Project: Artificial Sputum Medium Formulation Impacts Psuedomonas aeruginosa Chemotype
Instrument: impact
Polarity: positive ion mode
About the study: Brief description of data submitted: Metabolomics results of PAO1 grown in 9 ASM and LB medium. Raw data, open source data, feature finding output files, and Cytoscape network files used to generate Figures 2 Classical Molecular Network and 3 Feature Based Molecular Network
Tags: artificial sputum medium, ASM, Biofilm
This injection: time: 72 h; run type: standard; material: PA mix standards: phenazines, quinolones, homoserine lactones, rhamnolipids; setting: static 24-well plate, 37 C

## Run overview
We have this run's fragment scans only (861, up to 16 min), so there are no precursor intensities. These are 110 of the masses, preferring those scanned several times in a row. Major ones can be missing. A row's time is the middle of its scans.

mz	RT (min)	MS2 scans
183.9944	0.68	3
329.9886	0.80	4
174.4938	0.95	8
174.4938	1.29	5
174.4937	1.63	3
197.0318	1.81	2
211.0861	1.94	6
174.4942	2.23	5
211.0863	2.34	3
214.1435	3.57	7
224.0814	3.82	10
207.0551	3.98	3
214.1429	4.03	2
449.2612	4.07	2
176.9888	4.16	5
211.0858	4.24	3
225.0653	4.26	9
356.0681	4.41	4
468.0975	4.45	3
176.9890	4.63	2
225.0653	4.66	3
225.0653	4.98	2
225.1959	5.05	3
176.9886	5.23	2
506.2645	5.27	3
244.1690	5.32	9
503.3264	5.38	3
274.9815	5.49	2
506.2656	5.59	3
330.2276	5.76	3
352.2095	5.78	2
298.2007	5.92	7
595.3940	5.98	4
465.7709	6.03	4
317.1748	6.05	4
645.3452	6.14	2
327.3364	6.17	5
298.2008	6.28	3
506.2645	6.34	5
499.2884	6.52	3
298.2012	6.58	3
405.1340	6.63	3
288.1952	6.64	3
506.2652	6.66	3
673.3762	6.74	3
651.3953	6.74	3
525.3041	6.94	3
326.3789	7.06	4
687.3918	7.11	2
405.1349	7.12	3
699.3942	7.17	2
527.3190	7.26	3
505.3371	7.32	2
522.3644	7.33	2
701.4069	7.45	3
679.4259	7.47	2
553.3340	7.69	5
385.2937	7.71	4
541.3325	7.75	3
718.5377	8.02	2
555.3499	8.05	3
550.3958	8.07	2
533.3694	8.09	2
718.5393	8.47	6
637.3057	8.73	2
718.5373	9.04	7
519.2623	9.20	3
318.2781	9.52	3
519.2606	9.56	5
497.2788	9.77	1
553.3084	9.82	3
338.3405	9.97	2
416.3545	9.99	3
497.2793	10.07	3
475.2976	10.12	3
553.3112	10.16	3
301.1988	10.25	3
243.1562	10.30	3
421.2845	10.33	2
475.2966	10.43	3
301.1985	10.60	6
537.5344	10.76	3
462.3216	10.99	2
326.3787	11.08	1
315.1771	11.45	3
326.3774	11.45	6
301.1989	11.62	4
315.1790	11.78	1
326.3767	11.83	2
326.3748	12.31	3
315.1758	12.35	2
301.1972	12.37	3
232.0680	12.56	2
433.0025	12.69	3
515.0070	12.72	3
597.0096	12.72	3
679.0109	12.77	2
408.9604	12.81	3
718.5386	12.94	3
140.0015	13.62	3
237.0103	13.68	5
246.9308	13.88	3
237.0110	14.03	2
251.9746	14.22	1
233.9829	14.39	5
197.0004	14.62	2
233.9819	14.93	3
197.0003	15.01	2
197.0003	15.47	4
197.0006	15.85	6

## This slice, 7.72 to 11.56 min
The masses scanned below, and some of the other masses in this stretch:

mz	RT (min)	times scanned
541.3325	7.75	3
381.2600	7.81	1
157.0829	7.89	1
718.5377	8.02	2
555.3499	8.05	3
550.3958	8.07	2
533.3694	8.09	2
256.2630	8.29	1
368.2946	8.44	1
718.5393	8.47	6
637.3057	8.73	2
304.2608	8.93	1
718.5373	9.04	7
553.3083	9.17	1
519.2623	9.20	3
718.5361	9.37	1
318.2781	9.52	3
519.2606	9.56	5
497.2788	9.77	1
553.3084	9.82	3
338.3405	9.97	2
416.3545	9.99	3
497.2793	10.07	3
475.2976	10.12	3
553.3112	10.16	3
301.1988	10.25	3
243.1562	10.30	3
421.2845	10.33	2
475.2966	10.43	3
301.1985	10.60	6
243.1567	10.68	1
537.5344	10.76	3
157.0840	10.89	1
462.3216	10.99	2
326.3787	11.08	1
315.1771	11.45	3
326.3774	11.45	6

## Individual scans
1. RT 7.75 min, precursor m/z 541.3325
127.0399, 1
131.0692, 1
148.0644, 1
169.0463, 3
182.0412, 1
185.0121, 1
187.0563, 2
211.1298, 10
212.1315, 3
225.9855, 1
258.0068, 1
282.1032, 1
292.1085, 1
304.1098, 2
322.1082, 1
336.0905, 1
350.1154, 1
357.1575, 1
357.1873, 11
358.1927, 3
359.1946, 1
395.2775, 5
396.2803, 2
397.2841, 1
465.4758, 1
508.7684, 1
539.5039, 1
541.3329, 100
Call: Likely formula C27H50O9 ([M+Na]+, ion C27H50NaO9+). (p = 0.94). Likely class: Fatty Acyls.
Peak assignments: m/z 541.3329 C27H50NaO9+ precursor; m/z 395.2775 C23H39O5+; m/z 211.1298 C10H20NaO3+; m/z 187.0563 C6H12NaO5+; m/z 169.0463 C6H10NaO4+; m/z 131.0692 C6H11O3+
Candidates for C27H50O9 [M+Na]+, with the chance of each: CCCCCCCCC(CC(=O)O)OC(=O)CC(CCCCCCC)OC1OC(C)C(O)C(O)C1O (in silico) 0.14; CCCCCCCC(CC(=O)OC)OC(=O)CC(CCCCCCC)OC1OC(C)C(O)C(O)C1O (in silico) 0.05; none of these 0.81

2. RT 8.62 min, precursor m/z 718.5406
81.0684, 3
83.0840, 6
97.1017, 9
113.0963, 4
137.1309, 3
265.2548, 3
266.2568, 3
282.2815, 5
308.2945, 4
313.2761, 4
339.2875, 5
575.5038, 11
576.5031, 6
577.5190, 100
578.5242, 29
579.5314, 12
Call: Probably PE 34:1, C39H76NO8P, as [M+H]+. (p = 0.74).
Peak assignments: m/z 579.5314 C37H71O4+; m/z 577.5190 C37H69O4+; m/z 339.2875 C21H39O3+; m/z 308.2945 C20H38NO+; m/z 97.1017 C7H13+

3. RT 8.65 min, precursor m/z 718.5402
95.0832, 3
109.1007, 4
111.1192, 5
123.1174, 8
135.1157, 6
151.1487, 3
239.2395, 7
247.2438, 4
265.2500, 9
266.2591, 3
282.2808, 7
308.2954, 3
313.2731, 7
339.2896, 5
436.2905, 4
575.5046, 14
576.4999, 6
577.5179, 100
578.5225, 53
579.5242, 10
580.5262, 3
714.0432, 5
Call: Probably PE 34:1, C39H76NO8P, as [M+H]+. (p = 0.74).
Peak assignments: m/z 578.5225 C33H73NO4P+; m/z 577.5179 C37H69O4+; m/z 313.2731 C19H37O3+; m/z 265.2500 C18H33O+; m/z 135.1157 C10H15+

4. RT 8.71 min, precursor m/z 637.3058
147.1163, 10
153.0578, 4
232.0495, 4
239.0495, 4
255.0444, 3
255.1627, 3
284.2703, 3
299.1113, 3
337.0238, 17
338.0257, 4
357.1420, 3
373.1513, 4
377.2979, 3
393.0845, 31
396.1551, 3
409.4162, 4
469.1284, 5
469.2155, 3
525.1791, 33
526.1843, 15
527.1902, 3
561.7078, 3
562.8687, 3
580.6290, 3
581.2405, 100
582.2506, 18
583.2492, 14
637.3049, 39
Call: Ion formula probably C33H51O8P2+. (p = 0.58).
Peak assignments: m/z 637.3049 C33H51O8P2+ precursor; m/z 582.2506 C29H44O8P2+•; m/z 581.2405 C29H43O8P2+; m/z 525.1791 C25H35O8P2+; m/z 393.0845 C15H23O8P2+; m/z 147.1163 C11H15+
Candidates for C33H50O8P2 [M+H]+, with the chance of each: CC(C)(C)c1ccc(OP2(=O)OCC3(CO2)COP(=O)(Oc2ccc(C(C)(C)C)cc2C(C)(C)C)OC3)c(C(C)(C)C)c1 0.47; none of these 0.53

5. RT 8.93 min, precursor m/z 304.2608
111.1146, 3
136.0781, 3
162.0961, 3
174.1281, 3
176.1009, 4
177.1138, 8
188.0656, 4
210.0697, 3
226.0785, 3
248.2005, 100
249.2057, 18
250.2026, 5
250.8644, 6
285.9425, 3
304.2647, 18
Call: Ranked ion formulas (unconfirmed): C20H34NO+ 0.26.

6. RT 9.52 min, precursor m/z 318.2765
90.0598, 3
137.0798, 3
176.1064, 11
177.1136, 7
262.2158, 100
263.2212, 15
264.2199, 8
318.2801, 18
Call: Composition C21H36NO+; not identified further. (p = 1.00).
Peak assignments: m/z 318.2801 C21H36NO+ precursor; m/z 262.2158 C17H28NO+; m/z 176.1064 C11H14NO+

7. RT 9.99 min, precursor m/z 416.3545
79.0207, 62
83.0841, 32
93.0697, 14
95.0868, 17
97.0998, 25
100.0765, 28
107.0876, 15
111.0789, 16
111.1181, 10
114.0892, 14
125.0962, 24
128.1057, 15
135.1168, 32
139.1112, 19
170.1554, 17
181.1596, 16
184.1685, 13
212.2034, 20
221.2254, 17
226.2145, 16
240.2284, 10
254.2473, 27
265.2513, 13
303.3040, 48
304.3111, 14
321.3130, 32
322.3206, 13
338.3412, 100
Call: Unassigned.

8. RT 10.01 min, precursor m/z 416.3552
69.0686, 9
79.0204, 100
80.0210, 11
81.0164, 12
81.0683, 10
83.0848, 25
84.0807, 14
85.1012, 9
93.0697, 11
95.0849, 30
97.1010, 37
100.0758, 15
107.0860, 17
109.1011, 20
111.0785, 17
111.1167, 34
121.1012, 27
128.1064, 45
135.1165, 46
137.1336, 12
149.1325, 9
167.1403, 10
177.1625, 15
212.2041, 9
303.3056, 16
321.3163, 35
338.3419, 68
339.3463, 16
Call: Unknown.

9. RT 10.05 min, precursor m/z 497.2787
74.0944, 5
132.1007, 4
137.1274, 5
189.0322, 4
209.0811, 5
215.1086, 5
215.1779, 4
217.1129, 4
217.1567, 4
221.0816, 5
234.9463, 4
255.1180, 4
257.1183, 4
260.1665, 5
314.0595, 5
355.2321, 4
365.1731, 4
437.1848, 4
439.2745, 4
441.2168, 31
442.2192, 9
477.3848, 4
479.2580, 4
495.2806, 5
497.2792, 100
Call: Ion formula probably C24H41N4O5S+. This scan alone may not settle the call. (p = 0.72).
Peak assignments: m/z 497.2792 C24H41N4O5S+ precursor; m/z 441.2168 C20H33N4O5S+; m/z 355.2321 C17H31N4O4+; m/z 260.1665 C13H26NO2S+; m/z 255.1180 C17H19S+; m/z 221.0816 C13H9N4+; m/z 215.1779 C16H23+; m/z 215.1086 C11H19O2S+; m/z 209.0811 C12H9N4+; m/z 132.1007 C6H14NO2+
Candidates for C24H40N4O5S [M+H]+, with the chance of each: Cc1c(C)c(S(=O)(=O)NC(N)=NCCCC(N)C(=O)OC(C)(C)C)c(C)c2c1OC(C)(C)CC2 0.35; Cc1c(C)c(S(=O)(=O)NC(N)=NCCCCNC(=O)OC(C)(C)C)c(C)c2c1OC(C)(C)CC2 0.04; none of these 0.61

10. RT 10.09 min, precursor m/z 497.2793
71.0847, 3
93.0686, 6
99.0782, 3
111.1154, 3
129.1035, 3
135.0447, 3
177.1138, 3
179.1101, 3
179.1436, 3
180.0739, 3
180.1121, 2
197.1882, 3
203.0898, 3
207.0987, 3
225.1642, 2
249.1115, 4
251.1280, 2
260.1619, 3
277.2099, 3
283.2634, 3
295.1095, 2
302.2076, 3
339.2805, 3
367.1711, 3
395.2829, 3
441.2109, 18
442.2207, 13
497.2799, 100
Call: Ion formula probably C24H41N4O5S+. This scan alone may not settle the call. (p = 0.71).
Peak assignments: m/z 497.2799 C24H41N4O5S+ precursor; m/z 442.2207 C20H34N4O5S+•; m/z 395.2829 C21H39N4OS+; m/z 339.2805 C20H39N2S+; m/z 295.1095 C14H19N2O3S+; m/z 277.2099 C13H29N2O4+; m/z 251.1280 C15H15N4+; m/z 207.0987 C10H13N3O2+•; m/z 203.0898 C9H15O5+; m/z 197.1882 C13H25O+; m/z 180.1121 C9H14N3O+; m/z 179.1101 C8H19O2S+; m/z 111.1154 C8H15+; m/z 93.0686 C7H9+; m/z 71.0847 C5H11+
Candidates for C24H40N4O5S [M+H]+, with the chance of each: Cc1c(C)c(S(=O)(=O)NC(N)=NCCCC(N)C(=O)OC(C)(C)C)c(C)c2c1OC(C)(C)CC2 0.35; Cc1c(C)c(S(=O)(=O)NC(N)=NCCCCNC(=O)OC(C)(C)C)c(C)c2c1OC(C)(C)CC2 0.04; none of these 0.61

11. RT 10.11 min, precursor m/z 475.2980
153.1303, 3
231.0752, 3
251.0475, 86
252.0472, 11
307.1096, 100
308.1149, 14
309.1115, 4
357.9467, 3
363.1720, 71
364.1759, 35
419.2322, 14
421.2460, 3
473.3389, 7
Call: Ion formula probably C28H44O4P+. This scan alone may not settle the call.

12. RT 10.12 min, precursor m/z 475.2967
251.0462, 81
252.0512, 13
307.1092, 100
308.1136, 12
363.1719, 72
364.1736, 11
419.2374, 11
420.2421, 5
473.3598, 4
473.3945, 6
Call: Likely formula C28H43O4P ([M+H]+, ion C28H44O4P+). (p = 0.89). Likely class: Organic phosphoric acids and derivatives.
Peak assignments: m/z 363.1719 C20H28O4P+; m/z 307.1092 C16H20O4P+; m/z 251.0462 C12H12O4P+

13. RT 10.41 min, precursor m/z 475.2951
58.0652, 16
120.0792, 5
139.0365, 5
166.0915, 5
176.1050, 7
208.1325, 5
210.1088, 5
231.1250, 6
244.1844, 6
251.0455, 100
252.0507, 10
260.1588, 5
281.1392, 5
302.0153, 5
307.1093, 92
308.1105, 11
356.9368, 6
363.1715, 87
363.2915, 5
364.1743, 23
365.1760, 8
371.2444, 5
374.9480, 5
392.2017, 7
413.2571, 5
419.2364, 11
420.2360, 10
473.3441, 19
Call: Likely formula C28H43O4P ([M+H]+, ion C28H44O4P+). This scan alone may not settle the call. (p = 0.70).
Peak assignments: m/z 363.1715 C20H28O4P+; m/z 307.1093 C16H20O4P+; m/z 251.0455 C12H12O4P+
Candidates for C28H43O4P [M+H]+, with the chance of each: CC(C)(C)CC(C)(C)c1ccc(OP(=O)(O)Oc2ccc(C(C)(C)CC(C)(C)C)cc2)cc1 0.25; bis(2,4-ditert-butylphenyl) hydrogen phosphate, CC(C)(C)c1ccc(OP(=O)(O)Oc2ccc(C(C)(C)C)cc2C(C)(C)C)c(C(C)(C)C)c1 0.04; bis(4-octylphenyl) hydrogen phosphate, CCCCCCCCc1ccc(OP(=O)(O)Oc2ccc(CCCCCCCC)cc2)cc1 0.03; CC(C)C(c1ccc(OP(=O)(O)Oc2ccc(C(C(C)C)C(C)(C)C)cc2)cc1)C(C)(C)C 0.03; none of these 0.65

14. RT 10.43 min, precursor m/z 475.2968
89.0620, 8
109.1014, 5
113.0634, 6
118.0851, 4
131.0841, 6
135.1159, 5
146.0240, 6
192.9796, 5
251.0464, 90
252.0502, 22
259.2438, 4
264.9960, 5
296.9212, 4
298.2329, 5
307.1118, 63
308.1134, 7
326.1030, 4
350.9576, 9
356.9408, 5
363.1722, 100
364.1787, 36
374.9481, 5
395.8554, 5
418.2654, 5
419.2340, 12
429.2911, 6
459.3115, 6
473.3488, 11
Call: Ion formula probably C28H44O4P+. This scan alone may not settle the call.

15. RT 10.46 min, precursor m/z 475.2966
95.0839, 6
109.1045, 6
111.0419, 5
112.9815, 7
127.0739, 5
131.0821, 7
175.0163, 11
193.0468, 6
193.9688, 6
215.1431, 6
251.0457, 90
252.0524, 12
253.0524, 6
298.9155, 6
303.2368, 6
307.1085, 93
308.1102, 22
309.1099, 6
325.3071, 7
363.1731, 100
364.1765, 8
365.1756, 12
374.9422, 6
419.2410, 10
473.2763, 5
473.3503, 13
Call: Ion formula probably C28H44O4P+. This scan alone may not settle the call. (p = 0.76).
Peak assignments: m/z 307.1085 C16H20O4P+; m/z 252.0524 C12H13O4P+•; m/z 251.0457 C12H12O4P+; m/z 215.1431 C15H19O+
Candidates for C28H43O4P [M+H]+, with the chance of each: CC(C)(C)CC(C)(C)c1ccc(OP(=O)(O)Oc2ccc(C(C)(C)CC(C)(C)C)cc2)cc1 0.28; bis(4-tert-butylphenyl) 2-ethylhexyl phosphate, CCCCC(CC)COP(=O)(Oc1ccc(C(C)(C)C)cc1)Oc1ccc(C(C)(C)C)cc1 0.05; 2-hexyldecyl diphenyl phosphate, CCCCCCCCC(CCCCCC)COP(=O)(Oc1ccccc1)Oc1ccccc1 0.03; bis(2,4-ditert-butylphenyl) hydrogen phosphate, CC(C)(C)c1ccc(OP(=O)(O)Oc2ccc(C(C)(C)C)cc2C(C)(C)C)c(C(C)(C)C)c1 0.03; none of these 0.61

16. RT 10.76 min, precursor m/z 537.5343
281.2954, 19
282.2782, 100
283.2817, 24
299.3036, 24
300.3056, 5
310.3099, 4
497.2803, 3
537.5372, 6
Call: Likely formula C34H68N2O2 ([M+H]+, ion C34H69N2O2+). This scan alone may not settle the call. (p = 0.91).
Peak assignments: m/z 537.5372 C34H69N2O2+ precursor; m/z 299.3036 C18H39N2O+; m/z 282.2782 C18H36NO+
Candidates for C34H68N2O2 [M+H]+, with the chance of each: N-[2-(hexadecanoylamino)ethyl]hexadecanamide, CCCCCCCCCCCCCCCC(=O)NCCNC(=O)CCCCCCCCCCCCCCC 0.45; none of these 0.55

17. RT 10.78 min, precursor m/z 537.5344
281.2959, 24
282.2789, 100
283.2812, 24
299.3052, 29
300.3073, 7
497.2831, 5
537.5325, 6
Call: Likely formula C34H68N2O2 ([M+H]+, ion C34H69N2O2+). This scan alone may not settle the call. (p = 0.90).
Peak assignments: m/z 537.5325 C34H69N2O2+ precursor; m/z 299.3052 C18H39N2O+; m/z 282.2789 C18H36NO+
Candidates for C34H68N2O2 [M+H]+, with the chance of each: N-[2-(hexadecanoylamino)ethyl]hexadecanamide, CCCCCCCCCCCCCCCC(=O)NCCNC(=O)CCCCCCCCCCCCCCC 0.41; none of these 0.59

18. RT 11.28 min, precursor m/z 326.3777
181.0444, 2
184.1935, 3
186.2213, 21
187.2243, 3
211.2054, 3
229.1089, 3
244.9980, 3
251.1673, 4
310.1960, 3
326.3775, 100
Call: Tentatively Didecyl-dimethylammonium, CCCCCCCCCC[N+](C)(C)CCCCCCCCCC or a related isomer (C22H48N, [M]+).

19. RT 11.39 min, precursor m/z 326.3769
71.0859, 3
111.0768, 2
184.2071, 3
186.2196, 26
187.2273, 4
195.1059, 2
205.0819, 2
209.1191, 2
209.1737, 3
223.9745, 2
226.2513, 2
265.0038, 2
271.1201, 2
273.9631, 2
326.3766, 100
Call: Composition C22H48N+; not identified further.

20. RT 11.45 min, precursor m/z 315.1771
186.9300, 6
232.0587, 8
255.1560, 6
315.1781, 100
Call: Ion formula probably C14H28NaO6+.

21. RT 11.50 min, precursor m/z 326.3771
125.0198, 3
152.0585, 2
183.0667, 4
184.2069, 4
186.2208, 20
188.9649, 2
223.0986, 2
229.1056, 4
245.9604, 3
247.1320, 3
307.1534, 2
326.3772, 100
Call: Tentatively Didecyl-dimethylammonium, CCCCCCCCCC[N+](C)(C)CCCCCCCCCC or a related isomer (C22H48N, [M]+).

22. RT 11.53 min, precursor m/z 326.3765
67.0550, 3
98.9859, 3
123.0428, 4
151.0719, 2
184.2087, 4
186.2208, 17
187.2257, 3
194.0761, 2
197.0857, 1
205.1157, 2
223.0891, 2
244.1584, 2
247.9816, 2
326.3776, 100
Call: Likely Didecyl-dimethylammonium, CCCCCCCCCC[N+](C)(C)CCCCCCCCCC or a close isomer (C22H48N, [M]+).

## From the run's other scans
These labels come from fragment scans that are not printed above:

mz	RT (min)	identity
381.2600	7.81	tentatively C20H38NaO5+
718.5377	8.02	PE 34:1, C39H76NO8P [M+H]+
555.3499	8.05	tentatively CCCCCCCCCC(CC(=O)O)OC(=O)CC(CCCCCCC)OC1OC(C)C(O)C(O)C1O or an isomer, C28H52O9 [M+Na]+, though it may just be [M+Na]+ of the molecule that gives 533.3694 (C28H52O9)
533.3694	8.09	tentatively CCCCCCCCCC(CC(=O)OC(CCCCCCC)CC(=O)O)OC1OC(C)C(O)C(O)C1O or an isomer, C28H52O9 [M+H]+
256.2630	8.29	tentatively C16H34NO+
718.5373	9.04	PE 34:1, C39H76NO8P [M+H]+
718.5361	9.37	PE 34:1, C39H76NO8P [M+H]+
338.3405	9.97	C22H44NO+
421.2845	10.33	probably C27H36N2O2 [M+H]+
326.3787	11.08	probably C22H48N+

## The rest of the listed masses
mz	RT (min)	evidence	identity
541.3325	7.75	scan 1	probably C27H50O9 [M+Na]+
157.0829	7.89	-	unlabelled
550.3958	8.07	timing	probably [M+NH4]+ of the molecule that gives 533.3694 (C28H52O9)
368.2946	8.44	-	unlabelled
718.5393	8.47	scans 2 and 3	likely PE 34:1, C39H76NO8P [M+H]+
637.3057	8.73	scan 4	tentatively C33H51O8P2+
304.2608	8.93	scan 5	unlabelled
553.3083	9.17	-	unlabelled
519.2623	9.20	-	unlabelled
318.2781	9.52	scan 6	C21H36NO+
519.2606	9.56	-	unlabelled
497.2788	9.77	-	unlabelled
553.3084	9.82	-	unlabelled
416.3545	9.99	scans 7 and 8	unlabelled
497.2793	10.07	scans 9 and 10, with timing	tentatively C24H41N4O5S+, though it may just be [M+Na]+ of the molecule that gives 475.2976 (C28H43O4P)
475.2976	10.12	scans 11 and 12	probably C28H43O4P [M+H]+
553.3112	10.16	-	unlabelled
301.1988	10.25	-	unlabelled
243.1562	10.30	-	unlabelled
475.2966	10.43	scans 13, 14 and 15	probably C28H43O4P [M+H]+
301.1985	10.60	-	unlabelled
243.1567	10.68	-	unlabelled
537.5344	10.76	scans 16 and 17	probably C34H68N2O2 [M+H]+
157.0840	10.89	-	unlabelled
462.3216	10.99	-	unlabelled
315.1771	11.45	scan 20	tentatively C14H28NaO6+
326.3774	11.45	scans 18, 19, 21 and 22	likely Didecyl-dimethylammonium or an isomer, C22H48N [M]+, usually a lab contaminant

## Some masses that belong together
- At 8.09 min, 2 masses probably come from one molecule, tentatively CCCCCCCCCC(CC(=O)OC(CCCCCCC)CC(=O)O)OC1OC(C)C(O)C(O)C1O or an isomer (C28H52O9): 533.3694 [M+H]+ and 550.3958 [M+NH4]+.